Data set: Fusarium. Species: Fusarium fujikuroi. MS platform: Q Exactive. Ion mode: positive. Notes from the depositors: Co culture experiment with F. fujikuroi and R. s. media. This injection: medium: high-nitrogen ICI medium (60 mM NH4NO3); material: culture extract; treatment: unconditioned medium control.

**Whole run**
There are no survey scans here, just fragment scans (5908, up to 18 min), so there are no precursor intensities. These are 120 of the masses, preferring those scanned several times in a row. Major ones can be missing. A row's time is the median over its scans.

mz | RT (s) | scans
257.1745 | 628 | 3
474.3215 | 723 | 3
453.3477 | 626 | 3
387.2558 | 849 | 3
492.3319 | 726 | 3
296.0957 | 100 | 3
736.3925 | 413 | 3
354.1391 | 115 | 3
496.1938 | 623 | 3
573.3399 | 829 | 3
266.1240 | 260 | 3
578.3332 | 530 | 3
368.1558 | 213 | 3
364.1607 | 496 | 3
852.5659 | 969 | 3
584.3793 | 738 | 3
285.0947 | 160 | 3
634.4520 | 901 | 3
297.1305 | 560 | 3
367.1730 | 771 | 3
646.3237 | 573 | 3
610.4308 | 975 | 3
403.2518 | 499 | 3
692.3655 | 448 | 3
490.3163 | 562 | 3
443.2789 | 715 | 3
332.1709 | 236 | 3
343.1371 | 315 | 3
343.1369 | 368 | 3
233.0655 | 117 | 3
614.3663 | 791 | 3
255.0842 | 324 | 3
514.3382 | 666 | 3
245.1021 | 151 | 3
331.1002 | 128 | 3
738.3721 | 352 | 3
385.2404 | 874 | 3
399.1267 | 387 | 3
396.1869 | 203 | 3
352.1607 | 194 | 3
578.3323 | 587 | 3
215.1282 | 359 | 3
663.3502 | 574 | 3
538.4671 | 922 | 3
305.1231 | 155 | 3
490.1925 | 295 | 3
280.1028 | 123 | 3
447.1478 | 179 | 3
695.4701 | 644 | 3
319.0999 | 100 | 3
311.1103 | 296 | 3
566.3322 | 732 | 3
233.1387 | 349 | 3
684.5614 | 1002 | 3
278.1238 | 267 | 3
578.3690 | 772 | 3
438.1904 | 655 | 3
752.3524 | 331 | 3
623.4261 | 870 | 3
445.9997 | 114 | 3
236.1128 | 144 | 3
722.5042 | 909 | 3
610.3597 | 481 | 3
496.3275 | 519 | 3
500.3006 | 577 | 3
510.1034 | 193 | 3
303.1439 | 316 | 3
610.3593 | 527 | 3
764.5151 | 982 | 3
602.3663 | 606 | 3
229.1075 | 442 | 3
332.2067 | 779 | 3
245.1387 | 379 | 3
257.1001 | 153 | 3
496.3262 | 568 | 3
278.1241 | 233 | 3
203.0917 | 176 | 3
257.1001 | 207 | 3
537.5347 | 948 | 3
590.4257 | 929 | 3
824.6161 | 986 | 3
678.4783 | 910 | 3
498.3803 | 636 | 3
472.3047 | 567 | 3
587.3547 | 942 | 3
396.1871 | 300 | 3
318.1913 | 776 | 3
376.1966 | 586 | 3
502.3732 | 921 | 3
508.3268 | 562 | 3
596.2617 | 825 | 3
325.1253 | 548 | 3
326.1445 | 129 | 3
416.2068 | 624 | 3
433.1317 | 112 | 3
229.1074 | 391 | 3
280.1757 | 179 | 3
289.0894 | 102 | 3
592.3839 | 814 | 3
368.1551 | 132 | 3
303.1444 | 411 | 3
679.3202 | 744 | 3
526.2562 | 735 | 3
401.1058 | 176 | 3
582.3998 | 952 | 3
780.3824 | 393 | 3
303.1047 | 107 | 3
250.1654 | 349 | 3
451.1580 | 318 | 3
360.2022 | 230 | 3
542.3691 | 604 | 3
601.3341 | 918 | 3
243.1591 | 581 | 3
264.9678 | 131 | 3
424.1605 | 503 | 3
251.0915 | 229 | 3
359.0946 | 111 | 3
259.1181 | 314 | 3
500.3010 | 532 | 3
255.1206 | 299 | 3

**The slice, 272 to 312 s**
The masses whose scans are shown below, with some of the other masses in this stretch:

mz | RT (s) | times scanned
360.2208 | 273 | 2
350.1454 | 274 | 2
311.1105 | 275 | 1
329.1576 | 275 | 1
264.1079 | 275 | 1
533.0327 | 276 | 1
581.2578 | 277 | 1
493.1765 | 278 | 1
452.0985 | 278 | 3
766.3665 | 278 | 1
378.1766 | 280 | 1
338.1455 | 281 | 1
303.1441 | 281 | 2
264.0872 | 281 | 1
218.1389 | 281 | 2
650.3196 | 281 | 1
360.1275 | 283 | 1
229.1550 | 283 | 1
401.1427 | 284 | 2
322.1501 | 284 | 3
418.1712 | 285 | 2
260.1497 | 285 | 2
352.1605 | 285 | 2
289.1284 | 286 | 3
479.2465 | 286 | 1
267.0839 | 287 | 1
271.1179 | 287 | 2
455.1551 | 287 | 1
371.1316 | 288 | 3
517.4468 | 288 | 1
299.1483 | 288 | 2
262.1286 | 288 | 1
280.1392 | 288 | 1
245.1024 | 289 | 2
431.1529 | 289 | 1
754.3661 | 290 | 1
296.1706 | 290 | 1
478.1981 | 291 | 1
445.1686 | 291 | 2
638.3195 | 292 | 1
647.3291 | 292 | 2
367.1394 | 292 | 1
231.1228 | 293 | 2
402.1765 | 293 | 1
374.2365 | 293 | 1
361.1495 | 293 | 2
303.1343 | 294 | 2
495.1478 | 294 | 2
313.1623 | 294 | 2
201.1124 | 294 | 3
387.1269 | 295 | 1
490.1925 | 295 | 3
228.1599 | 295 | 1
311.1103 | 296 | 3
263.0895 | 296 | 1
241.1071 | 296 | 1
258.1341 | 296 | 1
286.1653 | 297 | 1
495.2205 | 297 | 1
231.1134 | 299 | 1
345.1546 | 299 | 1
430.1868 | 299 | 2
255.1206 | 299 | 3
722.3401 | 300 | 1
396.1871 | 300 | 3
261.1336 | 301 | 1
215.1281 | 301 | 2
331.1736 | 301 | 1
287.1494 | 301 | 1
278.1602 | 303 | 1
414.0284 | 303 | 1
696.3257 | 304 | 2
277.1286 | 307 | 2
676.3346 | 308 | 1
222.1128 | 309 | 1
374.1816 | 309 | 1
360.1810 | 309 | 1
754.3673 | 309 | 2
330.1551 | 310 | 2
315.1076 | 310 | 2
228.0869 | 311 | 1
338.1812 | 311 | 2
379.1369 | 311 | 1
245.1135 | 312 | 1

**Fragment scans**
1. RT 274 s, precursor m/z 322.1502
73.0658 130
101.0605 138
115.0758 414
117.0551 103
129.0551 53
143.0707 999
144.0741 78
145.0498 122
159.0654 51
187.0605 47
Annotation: Best ion formula, uncertain: C13H24NO8+. Confidence 0.55.
Peaks: 187.0605 C8H11O5+; 159.0654 C7H11O4+; 145.0498 C6H9O4+; 129.0551 C6H9O3+; 117.0551 C5H9O3+; 115.0758 C6H11O2+; 101.0605 C5H9O2+; 73.0658 C4H9O+

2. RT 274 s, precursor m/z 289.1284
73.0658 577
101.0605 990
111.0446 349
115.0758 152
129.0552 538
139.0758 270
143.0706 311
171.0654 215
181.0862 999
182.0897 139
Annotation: Formula candidates: C13H21O7+, score 0.81. The first would be C13H20O7 as [M+H]+. If C13H21O7+: fragment formulas: 181.0862 C10H13O3+, 171.0654 C8H11O4+, 139.0758 C8H11O2+, 129.0552 C6H9O3+, 115.0758 C6H11O2+, 111.0446 C6H7O2+, 101.0605 C5H9O2+, 73.0658 C4H9O+.

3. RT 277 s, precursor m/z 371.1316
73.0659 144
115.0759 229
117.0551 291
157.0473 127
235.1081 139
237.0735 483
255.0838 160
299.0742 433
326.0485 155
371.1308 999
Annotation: By mass alone: 117.0551 C5H9O3+, 115.0759 C6H11O2+, 73.0659 C4H9O+.

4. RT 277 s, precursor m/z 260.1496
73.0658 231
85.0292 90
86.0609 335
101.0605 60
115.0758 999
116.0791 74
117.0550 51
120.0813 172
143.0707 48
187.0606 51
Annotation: Composition C12H22NO5+; not identified further. Confidence 0.94.
Peaks: 187.0606 C8H11O5+ (C4H11N lost); 120.0813 C8H10N+; 117.0550 C5H9O3+; 115.0758 C6H11O2+; 101.0605 C5H9O2+; 86.0609 C4H8NO+; 85.0292 C4H5O2+; 73.0658 C4H9O+

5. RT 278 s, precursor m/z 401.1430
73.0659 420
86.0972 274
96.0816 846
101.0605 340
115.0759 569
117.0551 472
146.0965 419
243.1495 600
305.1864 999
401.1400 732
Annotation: By mass alone: 146.0965 C10H12N+, 117.0551 C5H9O3+, 115.0759 C6H11O2+, 101.0605 C5H9O2+, 96.0816 C6H10N+, 86.0972 C5H12N+, 73.0659 C4H9O+.

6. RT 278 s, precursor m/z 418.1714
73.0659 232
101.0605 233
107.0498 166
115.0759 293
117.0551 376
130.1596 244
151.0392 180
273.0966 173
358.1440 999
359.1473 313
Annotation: By mass alone: 130.1596 C8H20N+, 117.0551 C5H9O3+, 115.0759 C6H11O2+, 107.0498 C7H7O+, 101.0605 C5H9O2+, 73.0659 C4H9O+.

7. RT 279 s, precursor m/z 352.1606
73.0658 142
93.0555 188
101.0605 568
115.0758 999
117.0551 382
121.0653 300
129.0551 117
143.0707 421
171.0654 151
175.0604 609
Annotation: By mass alone: 121.0653 C8H9O+, 117.0551 C5H9O3+, 101.0605 C5H9O2+, 93.0555 C3H9O3+, 73.0658 C4H9O+.

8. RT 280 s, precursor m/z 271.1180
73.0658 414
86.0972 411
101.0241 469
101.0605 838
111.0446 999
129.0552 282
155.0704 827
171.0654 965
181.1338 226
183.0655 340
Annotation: By mass alone: 129.0552 C6H9O3+, 111.0446 C6H7O2+, 101.0605 C5H9O2+, 101.0241 C4H5O3+, 86.0972 C5H12N+, 73.0658 C4H9O+.

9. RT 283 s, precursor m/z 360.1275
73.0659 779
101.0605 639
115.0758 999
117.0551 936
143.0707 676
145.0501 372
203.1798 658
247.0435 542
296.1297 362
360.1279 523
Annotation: By mass alone: 117.0551 C5H9O3+, 115.0758 C6H11O2+, 101.0605 C5H9O2+, 73.0659 C4H9O+. Formula candidates: C15H22NO9+, score 0.40; C19H22NO4S+, score 0.08.

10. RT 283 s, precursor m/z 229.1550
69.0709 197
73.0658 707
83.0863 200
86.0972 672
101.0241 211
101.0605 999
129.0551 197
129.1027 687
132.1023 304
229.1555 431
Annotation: Best ion formula, uncertain: C11H21N2O3+. Another ion of the same compound would help confirm this. Confidence 0.90.
Peaks: 229.1555 C11H21N2O3+ precursor; 132.1023 C6H14NO2+ (C5H7NO lost); 129.1027 C6H13N2O+; 129.0551 C6H9O3+; 101.0605 C5H9O2+; 101.0241 C4H5O3+; 86.0972 C5H12N+; 83.0863 C6H11+; 73.0658 C4H9O+; 69.0709 C5H9+

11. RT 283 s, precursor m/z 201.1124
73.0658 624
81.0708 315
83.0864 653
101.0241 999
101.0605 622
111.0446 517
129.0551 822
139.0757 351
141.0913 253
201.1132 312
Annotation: Composition C10H17O4+; not identified further. Confidence 0.97.
Peaks: 201.1132 C10H17O4+ precursor; 141.0913 C8H13O2+ (C2H4O2 lost); 139.0757 C8H11O2+ (C2H6O2 lost); 129.0551 C6H9O3+ (C4H8O lost); 111.0446 C6H7O2+ (C4H10O2 lost); 101.0605 C5H9O2+; 101.0241 C4H5O3+; 83.0864 C6H11+; 81.0708 C6H9+; 73.0658 C4H9O+

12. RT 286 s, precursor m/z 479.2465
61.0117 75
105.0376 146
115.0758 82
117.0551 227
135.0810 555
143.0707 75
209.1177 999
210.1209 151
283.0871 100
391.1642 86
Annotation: By mass alone: 117.0551 C5H9O3+.

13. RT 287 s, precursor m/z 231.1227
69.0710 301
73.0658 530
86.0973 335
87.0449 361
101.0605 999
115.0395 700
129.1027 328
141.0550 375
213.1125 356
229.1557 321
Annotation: Neutral losses: H2O to 213.1125, C6H10O5 to 69.0710. By mass alone: 115.0395 C5H7O3+, 101.0605 C5H9O2+, 87.0449 C4H7O2+, 86.0973 C5H12N+, 73.0658 C4H9O+, 69.0710 C5H9+.

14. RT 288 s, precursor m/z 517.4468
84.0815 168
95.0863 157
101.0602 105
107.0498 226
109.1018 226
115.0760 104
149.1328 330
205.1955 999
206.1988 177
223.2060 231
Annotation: By mass alone: 149.1328 C11H17+, 115.0760 C6H11O2+, 109.1018 C8H13+, 107.0498 C7H7O+, 101.0602 C5H9O2+, 95.0863 C7H11+, 84.0815 C5H10N+.

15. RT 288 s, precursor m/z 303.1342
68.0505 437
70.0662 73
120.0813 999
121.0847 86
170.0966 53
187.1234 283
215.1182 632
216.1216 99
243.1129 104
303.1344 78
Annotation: Likely formula C16H18N2O4 ([M+H]+, ion C16H19N2O4+). Confidence 0.98. Class: Carboxylic acids and derivatives.
Peaks: 303.1344 C16H19N2O4+ precursor; 243.1129 C14H15N2O2+ (C2H4O2 lost); 215.1182 C13H15N2O+ (C3H4O3 lost); 187.1234 C12H15N2+; 170.0966 C12H12N+; 120.0813 C8H10N+; 70.0662 C4H8N+; 68.0505 C4H6N+

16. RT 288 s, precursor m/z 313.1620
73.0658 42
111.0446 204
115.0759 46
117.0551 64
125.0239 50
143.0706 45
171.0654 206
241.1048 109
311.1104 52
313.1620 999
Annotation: Likely formula C14H26O6 ([M+Na]+, ion C14H26NaO6+). Confidence 0.93.
Peaks: 313.1620 C14H26NaO6+ precursor; 241.1048 C10H18NaO5+ (C4H8O lost); 171.0654 C8H11O4+; 125.0239 C6H5O3+; 117.0551 C5H9O3+; 115.0759 C6H11O2+; 111.0446 C6H7O2+; 73.0658 C4H9O+

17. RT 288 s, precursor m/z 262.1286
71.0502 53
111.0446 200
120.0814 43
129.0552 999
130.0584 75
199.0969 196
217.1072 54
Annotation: Best ion formula, uncertain: C11H20NO6+. Confidence 0.76.
Peaks: 217.1072 C10H17O5+ (CH3NO lost); 199.0969 C10H15O4+ (CH5NO2 lost); 129.0552 C6H9O3+; 111.0446 C6H7O2+; 71.0502 C4H7O+

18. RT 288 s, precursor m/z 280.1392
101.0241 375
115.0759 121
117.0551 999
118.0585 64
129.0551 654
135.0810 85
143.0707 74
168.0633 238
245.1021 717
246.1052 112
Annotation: Likely formula C11H18O7 ([M+NH4]+, ion C11H22NO7+). Confidence 0.96.
Peaks: 245.1021 C11H17O6+ (H2O + NH3 lost); 135.0810 C9H11O+; 129.0551 C6H9O3+; 117.0551 C5H9O3+; 115.0759 C6H11O2+; 101.0241 C4H5O3+

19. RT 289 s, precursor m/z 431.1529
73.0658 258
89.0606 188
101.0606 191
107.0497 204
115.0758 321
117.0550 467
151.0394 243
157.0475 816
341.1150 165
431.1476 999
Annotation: Neutral losses: C12H20O10 to 107.0497. By mass alone: 117.0550 C5H9O3+, 115.0758 C6H11O2+, 107.0497 C7H7O+, 101.0606 C5H9O2+, 89.0606 C4H9O2+, 73.0658 C4H9O+.

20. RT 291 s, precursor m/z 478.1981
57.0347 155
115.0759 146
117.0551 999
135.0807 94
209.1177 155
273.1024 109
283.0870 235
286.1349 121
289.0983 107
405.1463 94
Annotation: By mass alone: 117.0551 C5H9O3+, 115.0759 C6H11O2+.

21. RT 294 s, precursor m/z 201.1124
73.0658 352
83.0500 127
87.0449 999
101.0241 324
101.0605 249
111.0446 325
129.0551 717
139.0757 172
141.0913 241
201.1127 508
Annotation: Composition C10H17O4+; not identified further. Confidence 0.97.
Chance of each structure for C10H16O4 [M+H]+: 1,6-dioxacyclododecane-7,12-dione, O=C1CCCCC(=O)OCCCCO1: 10%; not listed: 90%
Peaks: 201.1127 C10H17O4+ precursor; 141.0913 C8H13O2+ (C2H4O2 lost); 139.0757 C8H11O2+ (C2H6O2 lost); 129.0551 C6H9O3+ (C4H8O lost); 111.0446 C6H7O2+ (C4H10O2 lost); 101.0605 C5H9O2+; 101.0241 C4H5O3+; 87.0449 C4H7O2+; 83.0500 C5H7O+; 73.0658 C4H9O+

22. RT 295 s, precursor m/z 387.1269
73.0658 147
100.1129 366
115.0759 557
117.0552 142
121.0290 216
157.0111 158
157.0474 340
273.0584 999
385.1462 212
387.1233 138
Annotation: By mass alone: 117.0552 C5H9O3+, 115.0759 C6H11O2+, 100.1129 C6H14N+, 73.0658 C4H9O+.

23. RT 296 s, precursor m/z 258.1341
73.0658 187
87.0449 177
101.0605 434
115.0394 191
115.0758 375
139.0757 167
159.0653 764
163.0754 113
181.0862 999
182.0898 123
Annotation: Likely formula C12H16O5 ([M+NH4]+, ion C12H20NO5+). Confidence 0.94.
Peaks: 181.0862 C10H13O3+ (C2H7NO2 lost); 163.0754 C10H11O2+; 159.0653 C7H11O4+ (C5H9NO lost); 139.0757 C8H11O2+; 115.0758 C6H11O2+; 115.0394 C5H7O3+; 101.0605 C5H9O2+; 87.0449 C4H7O2+; 73.0658 C4H9O+

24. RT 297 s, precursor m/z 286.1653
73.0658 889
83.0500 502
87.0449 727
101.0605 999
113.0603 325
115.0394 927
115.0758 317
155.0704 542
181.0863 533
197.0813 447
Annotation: Formula only (level 4): ion C14H24NO5+; adduct uncertain.
Peaks: 197.0813 C10H13O4+ (C4H11NO lost); 181.0863 C10H13O3+; 155.0704 C8H11O3+; 115.0758 C6H11O2+; 115.0394 C5H7O3+; 113.0603 C6H9O2+; 101.0605 C5H9O2+; 87.0449 C4H7O2+; 83.0500 C5H7O+; 73.0658 C4H9O+

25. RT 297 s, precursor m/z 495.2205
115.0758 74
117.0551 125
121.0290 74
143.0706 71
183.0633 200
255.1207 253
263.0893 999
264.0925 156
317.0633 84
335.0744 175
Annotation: By mass alone: 117.0551 C5H9O3+, 115.0758 C6H11O2+.

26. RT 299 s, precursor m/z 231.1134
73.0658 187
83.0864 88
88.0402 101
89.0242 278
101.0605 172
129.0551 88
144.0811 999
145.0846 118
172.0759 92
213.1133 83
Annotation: Likely formula C13H14N2O2 ([M+H]+, ion C13H15N2O2+). Confidence 0.96. Class: Indoles and derivatives.
Peaks: 172.0759 C11H10NO+ (C2H5NO lost); 144.0811 C10H10N+ (C3H5NO2 lost); 101.0605 C5H9O2+; 88.0402 C3H6NO2+; 83.0864 C6H11+; 73.0658 C4H9O+

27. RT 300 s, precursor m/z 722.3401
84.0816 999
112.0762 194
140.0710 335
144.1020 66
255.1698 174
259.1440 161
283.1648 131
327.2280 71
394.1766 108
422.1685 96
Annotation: By mass alone: 112.0762 C6H10NO+, 84.0816 C5H10N+.

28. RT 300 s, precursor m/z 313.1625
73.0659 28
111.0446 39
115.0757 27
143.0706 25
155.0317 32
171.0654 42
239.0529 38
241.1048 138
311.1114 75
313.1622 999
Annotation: Likely formula C14H26O6 ([M+Na]+, ion C14H26NaO6+). Confidence 0.93.
Peaks: 313.1622 C14H26NaO6+ precursor; 241.1048 C10H18NaO5+ (C4H8O lost); 171.0654 C8H11O4+; 155.0317 C5H8NaO4+; 115.0757 C6H11O2+; 111.0446 C6H7O2+; 73.0659 C4H9O+

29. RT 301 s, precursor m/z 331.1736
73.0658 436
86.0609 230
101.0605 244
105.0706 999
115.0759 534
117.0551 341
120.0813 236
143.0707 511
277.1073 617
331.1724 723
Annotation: By mass alone: 120.0813 C8H10N+, 117.0551 C5H9O3+, 115.0759 C6H11O2+, 105.0706 C8H9+, 101.0605 C5H9O2+, 86.0609 C4H8NO+, 73.0658 C4H9O+.

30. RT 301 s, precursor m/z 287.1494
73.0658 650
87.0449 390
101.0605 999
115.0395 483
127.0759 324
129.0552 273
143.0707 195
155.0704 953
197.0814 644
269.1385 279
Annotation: Best formula C14H22O6 as [M+H]+; not identified further.
Peaks: 269.1385 C14H21O5+ (H2O lost); 197.0814 C10H13O4+ (C4H10O2 lost); 155.0704 C8H11O3+; 129.0552 C6H9O3+; 127.0759 C7H11O2+; 115.0395 C5H7O3+; 101.0605 C5H9O2+; 87.0449 C4H7O2+; 73.0658 C4H9O+

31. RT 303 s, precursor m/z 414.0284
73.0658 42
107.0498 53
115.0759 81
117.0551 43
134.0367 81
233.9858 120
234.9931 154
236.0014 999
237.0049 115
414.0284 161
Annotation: By mass alone: 115.0759 C6H11O2+, 107.0498 C7H7O+. Formula candidates: C15H12NO13+, score 0.14; C19H12NO8S+, score 0.13.

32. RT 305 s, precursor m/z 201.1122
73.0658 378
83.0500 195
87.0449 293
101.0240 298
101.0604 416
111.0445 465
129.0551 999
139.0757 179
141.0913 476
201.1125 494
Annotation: Composition C10H17O4+; not identified further. Confidence 0.97.
Chance of each structure for C10H16O4 [M+H]+: 1,6-dioxacyclododecane-7,12-dione, O=C1CCCCC(=O)OCCCCO1: 10%; not listed: 90%
Peaks: 201.1125 C10H17O4+ precursor; 141.0913 C8H13O2+ (C2H4O2 lost); 139.0757 C8H11O2+ (C2H6O2 lost); 129.0551 C6H9O3+ (C4H8O lost); 111.0445 C6H7O2+ (C4H10O2 lost); 101.0604 C5H9O2+; 101.0240 C4H5O3+; 87.0449 C4H7O2+; 83.0500 C5H7O+; 73.0658 C4H9O+

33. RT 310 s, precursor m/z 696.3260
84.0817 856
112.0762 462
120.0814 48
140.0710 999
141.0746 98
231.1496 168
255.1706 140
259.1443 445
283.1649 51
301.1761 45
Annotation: By mass alone: 112.0762 C6H10NO+, 84.0817 C5H10N+.

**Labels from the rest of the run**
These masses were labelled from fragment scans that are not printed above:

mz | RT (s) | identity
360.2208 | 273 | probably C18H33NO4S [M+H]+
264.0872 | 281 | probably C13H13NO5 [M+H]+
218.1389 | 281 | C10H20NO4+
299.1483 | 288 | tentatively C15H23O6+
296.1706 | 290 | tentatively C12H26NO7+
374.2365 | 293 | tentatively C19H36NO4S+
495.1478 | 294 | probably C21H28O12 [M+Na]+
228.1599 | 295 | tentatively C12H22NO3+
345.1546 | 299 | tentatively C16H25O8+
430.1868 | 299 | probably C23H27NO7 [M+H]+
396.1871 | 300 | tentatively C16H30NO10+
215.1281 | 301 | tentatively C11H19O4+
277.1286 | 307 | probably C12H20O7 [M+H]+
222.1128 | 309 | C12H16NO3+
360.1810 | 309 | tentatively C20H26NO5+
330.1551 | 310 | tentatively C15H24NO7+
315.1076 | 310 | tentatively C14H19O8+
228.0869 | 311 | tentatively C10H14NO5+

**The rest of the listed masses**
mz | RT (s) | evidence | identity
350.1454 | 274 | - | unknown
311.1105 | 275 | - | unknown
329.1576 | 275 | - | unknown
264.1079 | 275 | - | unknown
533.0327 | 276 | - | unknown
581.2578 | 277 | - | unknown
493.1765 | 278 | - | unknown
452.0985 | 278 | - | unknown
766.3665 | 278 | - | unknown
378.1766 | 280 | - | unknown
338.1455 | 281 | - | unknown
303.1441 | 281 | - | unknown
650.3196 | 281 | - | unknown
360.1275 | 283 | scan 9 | unknown
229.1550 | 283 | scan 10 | tentatively C11H21N2O3+
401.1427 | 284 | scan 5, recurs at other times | unknown (perhaps background, or a peak's tail)
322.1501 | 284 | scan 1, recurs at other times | tentatively C13H24NO8+ (perhaps background, or a peak's tail)
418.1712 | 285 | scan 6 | unknown
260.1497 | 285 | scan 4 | C12H22NO5+
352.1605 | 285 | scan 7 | unknown
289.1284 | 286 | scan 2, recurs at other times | unknown (perhaps background, or a peak's tail)
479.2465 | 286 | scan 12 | unknown
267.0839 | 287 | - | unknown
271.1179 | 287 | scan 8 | unknown
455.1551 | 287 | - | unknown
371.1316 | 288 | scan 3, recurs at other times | unknown (perhaps background, or a peak's tail)
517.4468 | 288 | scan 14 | unknown
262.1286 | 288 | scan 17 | tentatively C11H20NO6+
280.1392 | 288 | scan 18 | probably C11H18O7 [M+NH4]+
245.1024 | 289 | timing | probably [M+H-H2O]+ of the molecule that gives 280.1392 (C11H18O7)
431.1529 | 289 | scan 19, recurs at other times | unknown (perhaps background, or a peak's tail)
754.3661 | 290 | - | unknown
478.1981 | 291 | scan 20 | unknown
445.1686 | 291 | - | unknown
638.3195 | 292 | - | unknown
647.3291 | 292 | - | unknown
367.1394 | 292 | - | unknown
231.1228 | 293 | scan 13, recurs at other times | unknown (perhaps background, or a peak's tail)
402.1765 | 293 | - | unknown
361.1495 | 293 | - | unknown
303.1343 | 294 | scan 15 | probably C16H18N2O4 [M+H]+
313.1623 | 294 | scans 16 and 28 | probably C14H26O6 [M+Na]+
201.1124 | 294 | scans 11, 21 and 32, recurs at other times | C10H17O4+ (perhaps background, or a peak's tail)
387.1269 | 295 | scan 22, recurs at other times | unknown (perhaps background, or a peak's tail)
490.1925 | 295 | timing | probably [M+NH4]+ of the molecule that gives 495.1478 (C21H28O12)
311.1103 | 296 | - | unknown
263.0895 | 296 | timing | probably [M+Na]+ of the molecule that gives 258.1341 (C12H16O5)
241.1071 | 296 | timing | probably [M+H]+ of the molecule that gives 258.1341 (C12H16O5)
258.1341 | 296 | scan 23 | probably C12H16O5 [M+NH4]+
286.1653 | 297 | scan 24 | C14H24NO5+
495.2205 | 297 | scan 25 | unknown
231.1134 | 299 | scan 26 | probably C13H14N2O2 [M+H]+
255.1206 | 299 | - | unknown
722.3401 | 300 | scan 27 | unknown
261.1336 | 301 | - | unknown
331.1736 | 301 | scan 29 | unknown
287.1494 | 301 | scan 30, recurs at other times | probably C14H22O6 [M+H]+ (perhaps background, or a peak's tail)
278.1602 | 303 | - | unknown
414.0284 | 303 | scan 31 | unknown
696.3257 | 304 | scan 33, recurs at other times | unknown (perhaps background, or a peak's tail)
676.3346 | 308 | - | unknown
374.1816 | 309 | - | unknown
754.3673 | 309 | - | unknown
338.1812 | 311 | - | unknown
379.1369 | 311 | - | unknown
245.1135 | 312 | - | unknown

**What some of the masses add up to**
- At 288 s, 2 masses probably come from one molecule, C11H18O7: 280.1392 [M+NH4]+ and 245.1024 [M+H-H2O]+.
- At 294 s, 2 masses probably come from one molecule, C21H28O12: 495.1478 [M+Na]+ and 490.1925 [M+NH4]+.
- At 296 s, 3 masses probably come from one molecule, C12H16O5: 258.1341 [M+NH4]+, 241.1071 [M+H]+ and 263.0895 [M+Na]+.